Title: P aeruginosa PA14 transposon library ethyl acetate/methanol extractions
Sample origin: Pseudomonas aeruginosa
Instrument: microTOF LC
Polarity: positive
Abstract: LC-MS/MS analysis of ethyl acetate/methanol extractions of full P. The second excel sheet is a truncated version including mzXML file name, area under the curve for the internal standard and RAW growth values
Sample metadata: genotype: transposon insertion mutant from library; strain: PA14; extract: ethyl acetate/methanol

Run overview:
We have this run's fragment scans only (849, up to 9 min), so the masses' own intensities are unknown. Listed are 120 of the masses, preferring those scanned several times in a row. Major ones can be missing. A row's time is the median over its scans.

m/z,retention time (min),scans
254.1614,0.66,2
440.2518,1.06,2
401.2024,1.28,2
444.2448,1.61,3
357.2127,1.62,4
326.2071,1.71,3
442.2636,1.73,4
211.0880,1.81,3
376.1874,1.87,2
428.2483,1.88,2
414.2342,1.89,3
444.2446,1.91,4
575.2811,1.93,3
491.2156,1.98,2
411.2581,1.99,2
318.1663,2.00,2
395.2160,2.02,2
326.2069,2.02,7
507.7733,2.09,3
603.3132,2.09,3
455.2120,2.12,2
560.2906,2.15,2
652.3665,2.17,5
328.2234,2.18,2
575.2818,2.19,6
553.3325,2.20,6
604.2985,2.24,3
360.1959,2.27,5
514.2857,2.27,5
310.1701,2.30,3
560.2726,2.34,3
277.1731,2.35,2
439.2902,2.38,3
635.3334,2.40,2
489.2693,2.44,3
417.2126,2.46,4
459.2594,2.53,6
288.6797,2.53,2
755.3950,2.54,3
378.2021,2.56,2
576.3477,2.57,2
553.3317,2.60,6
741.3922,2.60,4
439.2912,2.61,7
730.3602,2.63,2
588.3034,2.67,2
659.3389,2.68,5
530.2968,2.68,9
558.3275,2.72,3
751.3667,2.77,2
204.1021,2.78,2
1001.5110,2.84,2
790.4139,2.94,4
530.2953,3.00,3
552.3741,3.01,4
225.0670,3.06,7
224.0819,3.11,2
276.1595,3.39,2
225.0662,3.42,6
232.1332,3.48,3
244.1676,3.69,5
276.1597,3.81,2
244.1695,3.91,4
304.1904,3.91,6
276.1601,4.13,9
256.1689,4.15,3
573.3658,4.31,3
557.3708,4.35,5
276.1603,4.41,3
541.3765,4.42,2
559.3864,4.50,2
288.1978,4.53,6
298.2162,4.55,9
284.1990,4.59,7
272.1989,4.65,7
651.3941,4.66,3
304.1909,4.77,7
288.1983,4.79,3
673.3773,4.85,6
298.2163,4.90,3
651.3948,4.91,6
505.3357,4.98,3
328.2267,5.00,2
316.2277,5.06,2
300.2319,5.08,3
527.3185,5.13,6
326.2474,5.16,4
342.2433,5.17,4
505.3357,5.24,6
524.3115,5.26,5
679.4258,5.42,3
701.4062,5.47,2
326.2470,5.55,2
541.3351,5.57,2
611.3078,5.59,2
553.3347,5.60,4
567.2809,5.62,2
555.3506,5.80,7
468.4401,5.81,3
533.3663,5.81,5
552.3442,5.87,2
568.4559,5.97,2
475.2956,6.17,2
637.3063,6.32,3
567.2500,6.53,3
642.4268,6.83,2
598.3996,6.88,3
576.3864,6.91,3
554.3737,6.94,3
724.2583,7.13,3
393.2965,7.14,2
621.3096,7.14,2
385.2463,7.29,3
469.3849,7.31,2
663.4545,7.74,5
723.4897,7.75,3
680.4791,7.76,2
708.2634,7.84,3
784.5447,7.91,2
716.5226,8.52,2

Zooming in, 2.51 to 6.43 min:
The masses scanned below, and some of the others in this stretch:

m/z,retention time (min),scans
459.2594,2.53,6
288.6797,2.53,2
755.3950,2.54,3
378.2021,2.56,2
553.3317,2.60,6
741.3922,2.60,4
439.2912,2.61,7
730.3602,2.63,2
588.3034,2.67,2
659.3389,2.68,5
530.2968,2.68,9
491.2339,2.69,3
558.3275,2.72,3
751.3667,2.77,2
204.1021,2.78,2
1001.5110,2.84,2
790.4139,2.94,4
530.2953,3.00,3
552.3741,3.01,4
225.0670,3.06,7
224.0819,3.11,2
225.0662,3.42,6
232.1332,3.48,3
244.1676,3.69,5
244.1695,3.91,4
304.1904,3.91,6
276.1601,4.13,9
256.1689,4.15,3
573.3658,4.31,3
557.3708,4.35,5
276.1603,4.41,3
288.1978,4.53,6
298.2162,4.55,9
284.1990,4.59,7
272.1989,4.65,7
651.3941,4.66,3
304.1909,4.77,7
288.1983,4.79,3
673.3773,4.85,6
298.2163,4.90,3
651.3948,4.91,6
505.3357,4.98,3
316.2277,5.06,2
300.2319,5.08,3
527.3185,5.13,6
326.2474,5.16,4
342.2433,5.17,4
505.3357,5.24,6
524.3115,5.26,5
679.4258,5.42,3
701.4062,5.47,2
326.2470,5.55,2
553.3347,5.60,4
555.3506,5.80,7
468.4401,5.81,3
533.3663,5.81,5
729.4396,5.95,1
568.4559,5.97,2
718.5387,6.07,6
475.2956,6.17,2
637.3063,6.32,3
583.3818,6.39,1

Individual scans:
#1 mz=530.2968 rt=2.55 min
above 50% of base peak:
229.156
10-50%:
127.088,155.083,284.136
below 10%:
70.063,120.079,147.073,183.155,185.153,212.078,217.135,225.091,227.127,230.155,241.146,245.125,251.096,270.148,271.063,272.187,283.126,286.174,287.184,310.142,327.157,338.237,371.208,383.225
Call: Tentatively CCC(C)C(NC(=O)C1CCCN1C(=O)CNC(=O)C1CCCN1C(=O)C(N)Cc1ccccc1)C(=O)O or a related isomer (C27H39N5O6, [M+H]+). A better scan would help confirm this.
Peak assignments:
  m/z 245.125 C9H17N4O4+
  m/z 230.155 C15H20NO+
  m/z 229.156 C11H21N2O3+
  m/z 217.135 C13H17N2O+
  m/z 155.083 C7H11N2O2+
  m/z 127.088 C6H11N2O+
  m/z 70.063 C4H8N+
Chance of each structure for C27H39N5O6 [M+H]+:
  CCC(C)C(NC(=O)C1CCCN1C(=O)CNC(=O)C1CCCN1C(=O)C(N)Cc1ccccc1)C(=O)O (0.26)
  CC(C)CC(NC(=O)C1CCCN1C(=O)CNC(=O)C1CCCN1C(=O)C(N)Cc1ccccc1)C(=O)O (in silico) (0.06)
  CCC(C)C(NC(=O)C1CCCN1C(=O)C(Cc1ccccc1)NC(=O)C1CCCN1C(=O)CN)C(=O)O (0.03)
  something else (0.65)

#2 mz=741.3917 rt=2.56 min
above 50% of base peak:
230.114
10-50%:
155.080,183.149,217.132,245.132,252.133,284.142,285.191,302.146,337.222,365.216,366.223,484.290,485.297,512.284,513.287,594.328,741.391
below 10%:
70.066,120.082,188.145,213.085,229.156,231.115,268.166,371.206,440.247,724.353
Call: Tentatively CCC(C)C(NC(=O)C1CCCN1C(=O)CNC(=O)C1CCCN1C(=O)C(N)Cc1ccccc1)C(=O)N1CCCC1C(=O)NC(CC(N)=O)C(=O)O or a related isomer (C36H52N8O9, [M+H]+).
Peak assignments:
  m/z 741.391 C36H53N8O9+ (precursor)
  m/z 268.166 C13H22N3O3+
  m/z 229.156 C11H21N2O3+
  m/z 217.132 C13H17N2O+
  m/z 188.145 C13H18N+
  m/z 183.149 C10H19N2O+
  m/z 120.082 C8H10N+
  m/z 70.066 C4H8N+

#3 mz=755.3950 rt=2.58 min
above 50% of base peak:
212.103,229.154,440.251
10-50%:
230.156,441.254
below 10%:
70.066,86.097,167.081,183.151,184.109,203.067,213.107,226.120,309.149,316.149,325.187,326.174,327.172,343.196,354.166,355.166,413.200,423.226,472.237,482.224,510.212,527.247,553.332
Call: Ion C33H55N8O12+, likely [M+H]+ of C33H54N8O12; structure open.
Peak assignments:
  m/z 226.120 C10H16N3O3+
  m/z 212.103 C9H14N3O3+
  m/z 184.109 C8H14N3O2+
  m/z 167.081 C8H11N2O2+
  m/z 86.097 C5H12N+

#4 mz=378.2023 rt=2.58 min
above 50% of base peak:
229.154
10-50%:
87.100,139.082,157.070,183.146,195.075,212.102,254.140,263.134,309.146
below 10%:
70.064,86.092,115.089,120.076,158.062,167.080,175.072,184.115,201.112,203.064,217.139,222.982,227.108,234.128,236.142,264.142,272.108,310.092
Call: Best ion formula, uncertain: C19H28N3O5+. A better scan would help confirm this.
Peak assignments:
  m/z 309.146 C15H21N2O5+ (C4H7N lost)
  m/z 254.140 C13H20NO4+ (C6H8N2O lost)
  m/z 236.142 C17H18N+
  m/z 234.128 C17H16N+
  m/z 229.154 C11H21N2O3+ (C8H7NO2 lost)
  m/z 227.108 C15H15O2+ (C4H13N3O3 lost)
  m/z 212.102 C9H14N3O3+ (C10H14O2 lost)
  m/z 201.112 C10H17O4+ (C9H11N3O lost)
  m/z 195.075 C9H11N2O3+ (C10H17NO2 lost)
  m/z 175.072 C6H11N2O4+
  m/z 167.080 C8H11N2O2+
  m/z 158.062 C10H8NO+
  m/z 120.076 C3H10N3O2+
  m/z 70.064 C4H8N+

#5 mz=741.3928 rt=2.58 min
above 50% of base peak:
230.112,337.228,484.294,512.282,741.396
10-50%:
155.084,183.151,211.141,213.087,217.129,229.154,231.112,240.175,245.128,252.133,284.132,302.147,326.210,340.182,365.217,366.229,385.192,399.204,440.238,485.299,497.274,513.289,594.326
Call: Tentatively CCC(C)C(NC(=O)C1CCCN1C(=O)CNC(=O)C1CCCN1C(=O)C(N)Cc1ccccc1)C(=O)N1CCCC1C(=O)NC(CC(N)=O)C(=O)O or a related isomer (C36H52N8O9, [M+H]+).
Peak assignments:
  m/z 741.396 C36H53N8O9+ (precursor)
  m/z 217.129 C8H17N4O3+
  m/z 183.151 C10H19N2O+
  m/z 155.084 C12H11+

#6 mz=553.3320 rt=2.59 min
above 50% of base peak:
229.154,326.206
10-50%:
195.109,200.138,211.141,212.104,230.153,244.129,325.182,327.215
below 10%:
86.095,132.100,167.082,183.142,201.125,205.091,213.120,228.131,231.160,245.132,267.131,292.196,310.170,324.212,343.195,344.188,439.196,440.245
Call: Ion C26H45N6O7+, likely [M+H]+ of C26H44N6O7; structure open. A better scan would help confirm this.
Peak assignments:
  m/z 439.196 C18H27N6O7+ (C8H18 lost)
  m/z 325.182 C10H25N6O6+
  m/z 324.212 C13H30N3O6+
  m/z 310.170 C10H24N5O6+
  m/z 292.196 C11H26N5O4+
  m/z 244.129 C10H18N3O4+
  m/z 230.153 C15H20NO+
  m/z 229.154 C11H21N2O3+
  m/z 228.131 C5H18N5O5+
  m/z 212.104 C9H14N3O3+
  m/z 211.141 C6H19N4O4+
  m/z 195.109 C5H15N4O4+
  m/z 167.082 C8H11N2O2+
  m/z 86.095 C5H12N+

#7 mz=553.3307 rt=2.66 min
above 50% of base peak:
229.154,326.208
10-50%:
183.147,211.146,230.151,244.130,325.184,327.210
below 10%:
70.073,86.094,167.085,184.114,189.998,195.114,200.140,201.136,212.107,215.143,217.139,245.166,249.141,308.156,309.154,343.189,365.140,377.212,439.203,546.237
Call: Tentatively CCC(C)C(NC(=O)C(N)CC(N)=O)C(=O)N1CCCC1C(=O)N1CCCC1C(=O)NC(CC(C)C)C(=O)O or a related isomer (C26H44N6O7, [M+H]+). A better scan would help confirm this.
Peak assignments:
  m/z 308.156 C10H22N5O6+
  m/z 229.154 C11H21N2O3+
  m/z 215.143 C15H19O+
  m/z 212.107 C14H14NO+
  m/z 201.136 C8H17N4O2+
  m/z 200.140 C9H18N3O2+
  m/z 195.114 C10H15N2O2+
  m/z 167.085 C13H11+
Chance of each structure for C26H44N6O7 [M+H]+:
  CCC(C)C(NC(=O)C(N)CC(N)=O)C(=O)N1CCCC1C(=O)N1CCCC1C(=O)NC(CC(C)C)C(=O)O (0.25)
  CCC(C)C(NC(=O)C1CCCN1C(=O)C1CCCN1C(=O)C(NC(=O)C(N)CC(N)=O)C(C)CC)C(=O)O (in silico) (0.07)
  something else (0.68)

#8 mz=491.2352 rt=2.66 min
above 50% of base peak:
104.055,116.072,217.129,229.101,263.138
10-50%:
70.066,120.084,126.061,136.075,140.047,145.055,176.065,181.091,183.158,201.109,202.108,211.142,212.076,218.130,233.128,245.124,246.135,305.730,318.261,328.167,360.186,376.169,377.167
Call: Best ion formula, uncertain: C24H35N4O5S+.
Peak assignments:
  m/z 360.186 C17H30NO5S+ (C7H5N3 lost)
  m/z 246.135 C11H20NO5+
  m/z 245.124 C9H17N4O4+
  m/z 233.128 C13H17N2O2+
  m/z 217.129 C8H17N4O3+
  m/z 212.076 C10H14NO2S+
  m/z 202.108 C9H16NO4+
  m/z 183.158 C9H19N4+
  m/z 145.055 C4H9N4S+
  m/z 136.075 C8H10NO+
  m/z 120.084 C5H14NS+
  m/z 116.072 C5H10NO2+
  m/z 70.066 C4H8N+
Chance of each structure for C24H34N4O5S [M+H]+:
  CSCCC(N)C(=O)N1CCCC1C(=O)NC(Cc1ccccc1)C(=O)N1CCCC1C(=O)O (in silico) (0.10)
  CSCCC(NC(=O)C1CCCN1C(=O)C(N)Cc1ccccc1)C(=O)N1CCCC1C(=O)O (in silico) (0.03)
  something else (0.87)

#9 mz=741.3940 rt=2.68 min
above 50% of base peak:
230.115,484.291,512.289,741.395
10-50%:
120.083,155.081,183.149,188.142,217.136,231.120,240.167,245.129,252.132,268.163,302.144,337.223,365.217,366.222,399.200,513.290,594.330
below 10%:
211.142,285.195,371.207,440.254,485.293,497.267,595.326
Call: Tentatively CCC(C)C(NC(=O)C1CCCN1C(=O)CNC(=O)C1CCCN1C(=O)C(N)Cc1ccccc1)C(=O)N1CCCC1C(=O)NC(CC(N)=O)C(=O)O or a related isomer (C36H52N8O9, [M+H]+).
Peak assignments:
  m/z 741.395 C36H53N8O9+ (precursor)
  m/z 240.167 C7H22N5O4+
  m/z 217.136 C13H17N2O+
  m/z 188.142 C13H18N+
  m/z 183.149 C10H19N2O+
  m/z 155.081 C7H11N2O2+

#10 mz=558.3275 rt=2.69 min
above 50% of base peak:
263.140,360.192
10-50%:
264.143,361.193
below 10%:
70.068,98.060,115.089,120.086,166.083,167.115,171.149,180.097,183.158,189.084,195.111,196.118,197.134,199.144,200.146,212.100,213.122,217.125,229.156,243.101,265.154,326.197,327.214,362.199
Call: Likely CC(C)C(N)C(=O)NC(C(=O)N1CCCC1C(=O)N1CCCC1C(=O)NC(Cc1ccccc1)C(=O)O)C(C)C or a close isomer (C29H43N5O6, [M+H]+).
Peak assignments:
  m/z 360.192 C19H26N3O4+ (C10H18N2O2 lost)
  m/z 229.156 C11H21N2O3+
  m/z 171.149 C9H19N2O+

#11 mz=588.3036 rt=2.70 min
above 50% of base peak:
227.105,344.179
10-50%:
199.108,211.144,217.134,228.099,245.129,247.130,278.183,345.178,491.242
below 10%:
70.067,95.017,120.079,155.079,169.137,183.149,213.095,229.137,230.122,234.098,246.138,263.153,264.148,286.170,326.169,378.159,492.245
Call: Best ion formula, uncertain: C29H42N5O8+.
Peak assignments:
  m/z 491.242 C25H35N2O8+ (C4H7N3 lost)
  m/z 286.170 C8H24N5O6+
  m/z 278.183 C10H24N5O4+
  m/z 247.130 C10H19N2O5+
  m/z 245.129 C14H17N2O2+
  m/z 228.099 C9H14N3O4+
  m/z 217.134 C13H17N2O+
  m/z 211.144 C11H19N2O2+
  m/z 199.108 C9H15N2O3+
  m/z 183.149 C10H19N2O+
  m/z 120.079 C8H10N+
Chance of each structure for C29H41N5O8 [M+H]+:
  CC(C)C(NC(=O)C(CCC(=O)O)NC(=O)C1CCCN1C(=O)C1CCCN1C(=O)C(N)Cc1ccccc1)C(=O)O (in silico) (0.15)
  something else (0.85)

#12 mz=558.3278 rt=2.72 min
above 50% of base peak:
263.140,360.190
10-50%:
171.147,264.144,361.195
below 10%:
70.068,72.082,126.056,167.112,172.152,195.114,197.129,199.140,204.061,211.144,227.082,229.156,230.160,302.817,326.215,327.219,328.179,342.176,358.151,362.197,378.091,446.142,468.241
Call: Likely CC(C)C(N)C(=O)NC(C(=O)N1CCCC1C(=O)N1CCCC1C(=O)NC(Cc1ccccc1)C(=O)O)C(C)C or a close isomer (C29H43N5O6, [M+H]+).
Peak assignments:
  m/z 230.160 C9H20N5O2+
  m/z 211.144 C11H19N2O2+

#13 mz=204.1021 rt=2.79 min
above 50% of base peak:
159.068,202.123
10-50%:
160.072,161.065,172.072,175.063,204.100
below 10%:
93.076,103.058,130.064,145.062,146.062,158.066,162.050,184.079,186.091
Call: Best ion formula, uncertain: C12H14NO2+.
Peak assignments:
  m/z 204.100 C12H14NO2+ (precursor)
  m/z 186.091 C12H12NO+ (H2O lost)
  m/z 146.062 C9H8NO+ (C3H6O lost)
  m/z 130.064 C9H8N+ (C3H6O2 lost)
Chance of each structure for C12H13NO2 [M+H]+:
  1-hydroxy-2-propylquinolin-4-one, CCCc1cc(=O)c2ccccc2n1O (0.46)
  something else (0.54)

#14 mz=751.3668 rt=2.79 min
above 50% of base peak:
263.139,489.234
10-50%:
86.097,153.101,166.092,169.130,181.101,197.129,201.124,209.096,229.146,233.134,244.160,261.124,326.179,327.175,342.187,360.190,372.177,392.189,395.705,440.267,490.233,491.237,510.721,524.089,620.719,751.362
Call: Tentatively CC(C)C(NC(=O)C1CCCN1C(=O)C(N)Cc1ccc(O)cc1)C(=O)NC(CCC(=O)O)C(=O)N1CCCC1C(=O)NC(Cc1ccccc1)C(=O)O or a related isomer (C38H50N6O10, [M+H]+). A better scan would help confirm this.
Peak assignments:
  m/z 751.362 C38H51N6O10+ (precursor)
  m/z 263.139 C14H19N2O3+
  m/z 261.124 C14H17N2O3+
  m/z 209.096 C15H13O+
  m/z 201.124 C9H17N2O3+
  m/z 197.129 C10H17N2O2+
  m/z 181.101 C14H13+
  m/z 86.097 C5H12N+

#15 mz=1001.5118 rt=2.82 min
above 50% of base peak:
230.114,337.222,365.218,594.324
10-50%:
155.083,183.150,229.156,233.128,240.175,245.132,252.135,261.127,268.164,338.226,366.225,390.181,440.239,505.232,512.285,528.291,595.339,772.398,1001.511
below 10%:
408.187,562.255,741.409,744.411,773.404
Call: Ion C50H69N10O12+, likely [M+H]+ of C50H68N10O12; structure open. A better scan would help confirm this.
Peak assignments:
  m/z 1001.511 C50H69N10O12+ (precursor)
  m/z 183.150 C10H19N2O+
  m/z 155.083 C7H11N2O2+

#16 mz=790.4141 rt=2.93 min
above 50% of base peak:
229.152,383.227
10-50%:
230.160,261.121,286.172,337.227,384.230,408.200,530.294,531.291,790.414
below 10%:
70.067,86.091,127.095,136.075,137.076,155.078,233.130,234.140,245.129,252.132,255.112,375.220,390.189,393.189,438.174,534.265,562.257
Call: Tentatively CCC(C)C(NC(=O)C1CCCN1C(=O)CNC(=O)C1CCCN1C(=O)C(Cc1ccccc1)NC(=O)C1CCCN1C(=O)C(N)Cc1ccc(O)cc1)C(=O)O or a related isomer (C41H55N7O9, [M+H]+).
Peak assignments:
  m/z 790.414 C41H56N7O9+ (precursor)
  m/z 286.172 C8H24N5O6+
  m/z 245.129 C14H17N2O2+
  m/z 230.160 C9H20N5O2+
  m/z 229.152 C11H21N2O3+
  m/z 136.075 C8H10NO+
  m/z 70.067 C4H8N+

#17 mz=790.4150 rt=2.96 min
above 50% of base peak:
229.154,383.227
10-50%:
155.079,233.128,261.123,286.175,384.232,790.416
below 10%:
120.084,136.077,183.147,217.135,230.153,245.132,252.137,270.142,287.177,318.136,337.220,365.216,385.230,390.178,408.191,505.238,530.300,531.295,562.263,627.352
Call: Tentatively CCC(C)C(NC(=O)C1CCCN1C(=O)CNC(=O)C1CCCN1C(=O)C(Cc1ccccc1)NC(=O)C1CCCN1C(=O)C(N)Cc1ccc(O)cc1)C(=O)O or a related isomer (C41H55N7O9, [M+H]+). A better scan would help confirm this.
Peak assignments:
  m/z 790.416 C41H56N7O9+ (precursor)
  m/z 261.123 C14H17N2O3+
  m/z 245.132 C19H17+
  m/z 233.128 C13H17N2O2+
  m/z 230.153 C15H20NO+
  m/z 229.154 C11H21N2O3+
  m/z 217.135 C13H17N2O+
  m/z 136.077 C8H10NO+

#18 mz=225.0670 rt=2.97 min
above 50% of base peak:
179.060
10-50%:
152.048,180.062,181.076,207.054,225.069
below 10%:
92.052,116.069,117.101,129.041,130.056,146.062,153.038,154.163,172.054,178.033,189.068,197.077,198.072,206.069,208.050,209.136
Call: Best structure, with high confidence: phenazine-1-carboxylic acid, O=C(O)c1cccc2nc3ccccc3nc12 (C13H8N2O2, [M+H]+). A better scan would help confirm this.
Peak assignments:
  m/z 207.054 C13H7N2O+ (H2O lost)
  m/z 181.076 C12H9N2+ (CO2 lost)
  m/z 179.060 C12H7N2+ (CH2O2 lost)
  m/z 152.048 C11H6N+ (C2H3NO2 lost)
Chance of each structure for C13H8N2O2 [M+H]+:
  phenazine-1-carboxylic acid, O=C(O)c1cccc2nc3ccccc3nc12 (0.90)
  something else (0.10)

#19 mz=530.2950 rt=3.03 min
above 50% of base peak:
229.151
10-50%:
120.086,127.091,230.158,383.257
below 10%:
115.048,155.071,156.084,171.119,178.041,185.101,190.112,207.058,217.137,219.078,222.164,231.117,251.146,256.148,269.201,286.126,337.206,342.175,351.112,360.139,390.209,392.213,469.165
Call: Tentatively CCC(C)C(NC(=O)C1CCCN1C(=O)CNC(=O)C1CCCN1C(=O)C(N)Cc1ccccc1)C(=O)O or a related isomer (C27H39N5O6, [M+H]+). Likely class: Polypeptides. A better scan would help confirm this.
Peak assignments:
  m/z 390.209 C25H28NO3+
  m/z 342.175 C14H24N5O5+ (C13H16O lost)
  m/z 269.201 C18H25N2+
  m/z 256.148 C8H22N3O6+
  m/z 251.146 C11H23O6+
  m/z 231.117 C18H15+
  m/z 171.119 C13H15+
  m/z 155.071 C8H11O3+
Chance of each structure for C27H39N5O6 [M+H]+:
  CCC(C)C(NC(=O)C1CCCN1C(=O)CNC(=O)C1CCCN1C(=O)C(N)Cc1ccccc1)C(=O)O (0.29)
  CC(C)CC(NC(=O)C1CCCN1C(=O)CNC(=O)C1CCCN1C(=O)C(N)Cc1ccccc1)C(=O)O (in silico) (0.07)
  CCC(C)C(NC(=O)C1CCCN1C(=O)C(Cc1ccccc1)NC(=O)C1CCCN1C(=O)CN)C(=O)O (0.03)
  something else (0.61)

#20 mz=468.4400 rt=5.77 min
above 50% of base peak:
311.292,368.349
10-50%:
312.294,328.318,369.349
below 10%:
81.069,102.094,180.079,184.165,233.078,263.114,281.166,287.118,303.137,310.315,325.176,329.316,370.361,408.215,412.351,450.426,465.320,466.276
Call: Tentatively CCCCCCCCCCCCCCCCCC(=O)OCCN1C(C)(C)CC(O)CC1(C)C or a related isomer (C29H57NO3, [M+H]+). Likely class: Fatty Acyls.
Peak assignments:
  m/z 369.349 C27H45+
  m/z 368.349 C23H46NO2+ (C6H12O lost)
  m/z 328.318 C20H42NO2+ (C9H16O lost)
  m/z 311.292 C20H39O2+ (C9H19NO lost)

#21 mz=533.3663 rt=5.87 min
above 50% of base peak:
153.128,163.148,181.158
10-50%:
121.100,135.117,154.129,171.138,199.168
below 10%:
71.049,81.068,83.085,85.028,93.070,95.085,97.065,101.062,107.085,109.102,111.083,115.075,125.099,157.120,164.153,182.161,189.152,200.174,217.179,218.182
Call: Tentatively CCCCCCCCCC(CC(=O)OC(CCCCCCC)CC(=O)O)OC1OC(C)C(O)C(O)C1O or a related isomer (C28H52O9, [M+H]+).
Peak assignments:
  m/z 199.168 C12H23O2+
  m/z 181.158 C12H21O+
  m/z 171.138 C10H19O2+
  m/z 163.148 C12H19+
  m/z 153.128 C10H17O+
  m/z 135.117 C10H15+
  m/z 121.100 C9H13+
  m/z 109.102 C8H13+
  m/z 107.085 C8H11+
  m/z 97.065 C6H9O+
  m/z 95.085 C7H11+
  m/z 93.070 C7H9+
  m/z 83.085 C6H11+
  m/z 81.068 C6H9+
Chance of each structure for C28H52O9 [M+H]+:
  CCCCCCCCCC(CC(=O)OC(CCCCCCC)CC(=O)O)OC1OC(C)C(O)C(O)C1O (0.26)
  CCCCCCCCCC(CC(=O)O)OC(=O)CC(CCCCCCC)OC1OC(C)C(O)C(O)C1O (0.18)
  something else (0.56)

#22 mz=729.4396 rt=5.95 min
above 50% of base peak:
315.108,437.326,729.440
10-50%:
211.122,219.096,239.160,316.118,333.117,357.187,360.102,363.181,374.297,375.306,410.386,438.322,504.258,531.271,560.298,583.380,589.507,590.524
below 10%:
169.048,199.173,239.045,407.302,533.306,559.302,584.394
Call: Ion C36H66NaO13+, likely [M+Na]+ of C36H66O13; structure open. A better scan would help confirm this.
Peak assignments:
  m/z 729.440 C36H66NaO13+ (precursor)
  m/z 583.380 C30H56NaO9+ (C6H10O4 lost)
  m/z 559.302 C26H48NaO11+ (C10H18O2 lost)
  m/z 407.302 C21H43O7+
  m/z 239.160 C12H24NaO3+
Chance of each structure for C36H66O13 [M+Na]+:
  CCCCCCCCCCCC(CC(=O)OC(CCCCCCC)CC(=O)O)OC1OC(C)C(O)C(O)C1OC1OC(C)C(O)C(O)C1O (in silico) (0.14)
  something else (0.86)

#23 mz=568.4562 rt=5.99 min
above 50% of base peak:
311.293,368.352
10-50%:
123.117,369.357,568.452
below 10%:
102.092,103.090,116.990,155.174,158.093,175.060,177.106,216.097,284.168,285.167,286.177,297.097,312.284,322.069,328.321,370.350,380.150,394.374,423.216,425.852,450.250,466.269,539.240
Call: Ion C33H62NO6+, likely [M+H]+ of C33H61NO6; structure open. A better scan would help confirm this.
Peak assignments:
  m/z 568.452 C33H62NO6+ (precursor)
  m/z 368.352 C23H46NO2+
  m/z 328.321 C20H42NO2+
  m/z 311.293 C20H39O2+
  m/z 284.168 C18H22NO2+
  m/z 175.060 C7H11O5+
  m/z 123.117 C9H15+
  m/z 102.092 C5H12NO+
Chance of each structure for C33H61NO6 [M+H]+:
  CCCCCCCCCCCCCCCCCC(=O)OCCN1C(C)(C)CC(OC(=O)CCC(=O)O)CC1(C)C (in silico) (0.14)
  something else (0.86)

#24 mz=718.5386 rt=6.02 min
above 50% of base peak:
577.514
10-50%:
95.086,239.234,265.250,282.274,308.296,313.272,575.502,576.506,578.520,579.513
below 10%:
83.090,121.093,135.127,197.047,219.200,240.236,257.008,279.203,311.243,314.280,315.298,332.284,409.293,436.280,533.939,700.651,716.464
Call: Tentatively the lipid PE 34:1 (C39H76NO8P, [M+H]+).
Peak assignments:
  m/z 579.513 C33H72O5P+ (C6H5NO3 lost)
  m/z 575.502 C37H67O4+
  m/z 436.280 C21H43NO6P+
  m/z 409.293 C24H41O5+
  m/z 313.272 C19H37O3+
  m/z 308.296 C20H38NO+
  m/z 265.250 C18H33O+
  m/z 95.086 C7H11+

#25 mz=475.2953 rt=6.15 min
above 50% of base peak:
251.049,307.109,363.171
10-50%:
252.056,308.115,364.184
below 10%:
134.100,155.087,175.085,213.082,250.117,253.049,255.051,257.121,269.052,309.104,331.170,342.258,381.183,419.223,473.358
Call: [M+H]+ of C28H43O4P; best candidate, uncertain: bis(2,4-ditert-butylphenyl) hydrogen phosphate, CC(C)(C)c1ccc(OP(=O)(O)Oc2ccc(C(C)(C)C)cc2C(C)(C)C)c(C(C)(C)C)c1. A better scan would help confirm this.
Peak assignments:
  m/z 363.171 C20H28O4P+ (C8H16 lost)
  m/z 307.109 C16H20O4P+ (C12H24 lost)
  m/z 155.087 C12H11+
Chance of each structure for C28H43O4P [M+H]+:
  bis(2,4-ditert-butylphenyl) hydrogen phosphate, CC(C)(C)c1ccc(OP(=O)(O)Oc2ccc(C(C)(C)C)cc2C(C)(C)C)c(C(C)(C)C)c1 (0.54)
  something else (0.46)

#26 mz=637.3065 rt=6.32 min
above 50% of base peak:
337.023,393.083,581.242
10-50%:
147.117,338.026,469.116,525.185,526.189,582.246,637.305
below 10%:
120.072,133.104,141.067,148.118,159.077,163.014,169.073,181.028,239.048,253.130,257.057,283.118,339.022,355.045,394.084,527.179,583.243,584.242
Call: Best ion formula, uncertain: C33H51O8P2+.
Peak assignments:
  m/z 637.305 C33H51O8P2+ (precursor)
  m/z 581.242 C29H43O8P2+ (C4H8 lost)
  m/z 525.185 C25H35O8P2+ (C8H16 lost)
  m/z 469.116 C21H27O8P2+ (C12H24 lost)
  m/z 393.083 C15H23O8P2+
  m/z 163.014 C5H8O4P+
  m/z 147.117 C11H15+
Chance of each structure for C33H50O8P2 [M+H]+:
  CC(C)(C)c1ccc(OP2(=O)OCC3(CO2)COP(=O)(Oc2ccc(C(C)(C)C)cc2C(C)(C)C)OC3)c(C(C)(C)C)c1 (0.47)
  something else (0.53)

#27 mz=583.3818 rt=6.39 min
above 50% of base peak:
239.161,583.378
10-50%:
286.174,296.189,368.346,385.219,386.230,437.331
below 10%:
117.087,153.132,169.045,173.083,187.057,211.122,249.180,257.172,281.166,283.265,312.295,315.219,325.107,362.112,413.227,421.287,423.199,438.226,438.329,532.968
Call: Ion C30H56NaO9+, likely [M+Na]+ of C30H56O9; structure open. A better scan would help confirm this.
Peak assignments:
  m/z 583.378 C30H56NaO9+ (precursor)
  m/z 437.331 C26H45O5+
  m/z 315.219 C17H31O5+
  m/z 283.265 C18H35O2+
  m/z 249.180 C14H26NaO2+
  m/z 187.057 C6H12NaO5+
Chance of each structure for C30H56O9 [M+Na]+:
  CCCCCCCCCC(CC(=O)O)OC(=O)CC(CCCCCCCCC)OC1OC(C)C(O)C(O)C1O (0.40)
  something else (0.60)

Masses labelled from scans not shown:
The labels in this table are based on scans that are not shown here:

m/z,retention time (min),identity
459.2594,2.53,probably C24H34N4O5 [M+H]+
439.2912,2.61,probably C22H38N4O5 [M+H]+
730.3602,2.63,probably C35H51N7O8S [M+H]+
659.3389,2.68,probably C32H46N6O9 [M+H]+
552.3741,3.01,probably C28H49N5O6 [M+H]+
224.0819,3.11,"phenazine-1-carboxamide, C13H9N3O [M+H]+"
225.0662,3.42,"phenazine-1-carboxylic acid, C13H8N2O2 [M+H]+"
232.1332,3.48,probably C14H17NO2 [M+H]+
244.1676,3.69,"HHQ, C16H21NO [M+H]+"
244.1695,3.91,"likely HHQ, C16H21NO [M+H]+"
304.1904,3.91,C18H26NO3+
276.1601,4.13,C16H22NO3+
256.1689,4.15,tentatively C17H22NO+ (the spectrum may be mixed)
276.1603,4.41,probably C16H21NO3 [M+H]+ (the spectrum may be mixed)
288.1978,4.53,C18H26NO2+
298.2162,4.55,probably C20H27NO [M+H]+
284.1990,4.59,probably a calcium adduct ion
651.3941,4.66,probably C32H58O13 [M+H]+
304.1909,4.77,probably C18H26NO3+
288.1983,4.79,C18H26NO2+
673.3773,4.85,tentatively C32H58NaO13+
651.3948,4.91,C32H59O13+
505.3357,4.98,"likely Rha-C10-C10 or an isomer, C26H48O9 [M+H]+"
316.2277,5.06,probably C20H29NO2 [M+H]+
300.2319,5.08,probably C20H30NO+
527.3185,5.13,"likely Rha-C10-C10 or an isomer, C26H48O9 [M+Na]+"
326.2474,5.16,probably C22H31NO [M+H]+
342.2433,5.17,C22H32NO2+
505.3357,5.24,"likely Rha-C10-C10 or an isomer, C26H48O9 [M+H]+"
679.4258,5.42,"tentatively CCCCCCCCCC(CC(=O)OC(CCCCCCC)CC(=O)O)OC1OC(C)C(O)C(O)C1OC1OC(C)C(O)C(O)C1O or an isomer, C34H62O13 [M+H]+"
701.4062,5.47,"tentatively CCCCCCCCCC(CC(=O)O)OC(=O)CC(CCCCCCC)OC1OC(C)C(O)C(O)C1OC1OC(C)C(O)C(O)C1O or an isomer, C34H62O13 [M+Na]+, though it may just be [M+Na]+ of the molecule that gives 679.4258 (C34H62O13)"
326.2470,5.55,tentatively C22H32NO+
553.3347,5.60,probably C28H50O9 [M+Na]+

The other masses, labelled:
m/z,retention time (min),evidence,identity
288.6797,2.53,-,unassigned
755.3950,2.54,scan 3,probably C33H54N8O12 [M+H]+
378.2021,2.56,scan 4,tentatively C19H28N3O5+
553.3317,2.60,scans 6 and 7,"tentatively CCC(C)C(NC(=O)C(N)CC(N)=O)C(=O)N1CCCC1C(=O)N1CCCC1C(=O)NC(CC(C)C)C(=O)O or an isomer, C26H44N6O7 [M+H]+"
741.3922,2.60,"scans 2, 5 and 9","tentatively CCC(C)C(NC(=O)C1CCCN1C(=O)CNC(=O)C1CCCN1C(=O)C(N)Cc1ccccc1)C(=O)N1CCCC1C(=O)NC(CC(N)=O)C(=O)O or an isomer, C36H52N8O9 [M+H]+"
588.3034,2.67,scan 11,tentatively C29H42N5O8+
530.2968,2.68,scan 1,"tentatively CCC(C)C(NC(=O)C1CCCN1C(=O)CNC(=O)C1CCCN1C(=O)C(N)Cc1ccccc1)C(=O)O or an isomer, C27H39N5O6 [M+H]+"
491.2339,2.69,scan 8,tentatively C24H35N4O5S+
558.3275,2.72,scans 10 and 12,"likely CC(C)C(N)C(=O)NC(C(=O)N1CCCC1C(=O)N1CCCC1C(=O)NC(Cc1ccccc1)C(=O)O)C(C)C or an isomer, C29H43N5O6 [M+H]+"
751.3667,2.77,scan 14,"tentatively CC(C)C(NC(=O)C1CCCN1C(=O)C(N)Cc1ccc(O)cc1)C(=O)NC(CCC(=O)O)C(=O)N1CCCC1C(=O)NC(Cc1ccccc1)C(=O)O or an isomer, C38H50N6O10 [M+H]+"
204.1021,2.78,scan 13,tentatively C12H14NO2+
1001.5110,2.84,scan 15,probably C50H68N10O12 [M+H]+
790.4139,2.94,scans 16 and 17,"tentatively CCC(C)C(NC(=O)C1CCCN1C(=O)CNC(=O)C1CCCN1C(=O)C(Cc1ccccc1)NC(=O)C1CCCN1C(=O)C(N)Cc1ccc(O)cc1)C(=O)O or an isomer, C41H55N7O9 [M+H]+"
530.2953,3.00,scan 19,"tentatively CCC(C)C(NC(=O)C1CCCN1C(=O)CNC(=O)C1CCCN1C(=O)C(N)Cc1ccccc1)C(=O)O or an isomer, C27H39N5O6 [M+H]+"
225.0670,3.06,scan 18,"likely phenazine-1-carboxylic acid, C13H8N2O2 [M+H]+"
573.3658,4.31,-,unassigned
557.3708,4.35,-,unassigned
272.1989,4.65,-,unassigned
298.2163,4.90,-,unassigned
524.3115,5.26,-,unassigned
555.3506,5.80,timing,probably [M+Na]+ of the molecule that gives 533.3663 (C28H52O9)
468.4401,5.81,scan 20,"tentatively CCCCCCCCCCCCCCCCCC(=O)OCCN1C(C)(C)CC(O)CC1(C)C or an isomer, C29H57NO3 [M+H]+, usually a lab contaminant"
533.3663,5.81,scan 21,"tentatively CCCCCCCCCC(CC(=O)OC(CCCCCCC)CC(=O)O)OC1OC(C)C(O)C(O)C1O or an isomer, C28H52O9 [M+H]+"
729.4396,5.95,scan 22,probably C36H66O13 [M+Na]+
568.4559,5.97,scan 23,probably C33H61NO6 [M+H]+
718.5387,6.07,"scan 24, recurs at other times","tentatively PE 34:1, C39H76NO8P [M+H]+ (perhaps background, or a peak's tail)"
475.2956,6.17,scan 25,"tentatively bis(2,4-ditert-butylphenyl) hydrogen phosphate, C28H43O4P [M+H]+, usually a lab contaminant"
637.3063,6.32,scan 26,tentatively C33H51O8P2+
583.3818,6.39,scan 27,probably C30H56O9 [M+Na]+

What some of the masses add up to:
- At 5.81 min, 2 masses probably come from one molecule, tentatively CCCCCCCCCC(CC(=O)OC(CCCCCCC)CC(=O)O)OC1OC(C)C(O)C(O)C1O or an isomer (C28H52O9): 533.3663 [M+H]+ and 555.3506 [M+Na]+.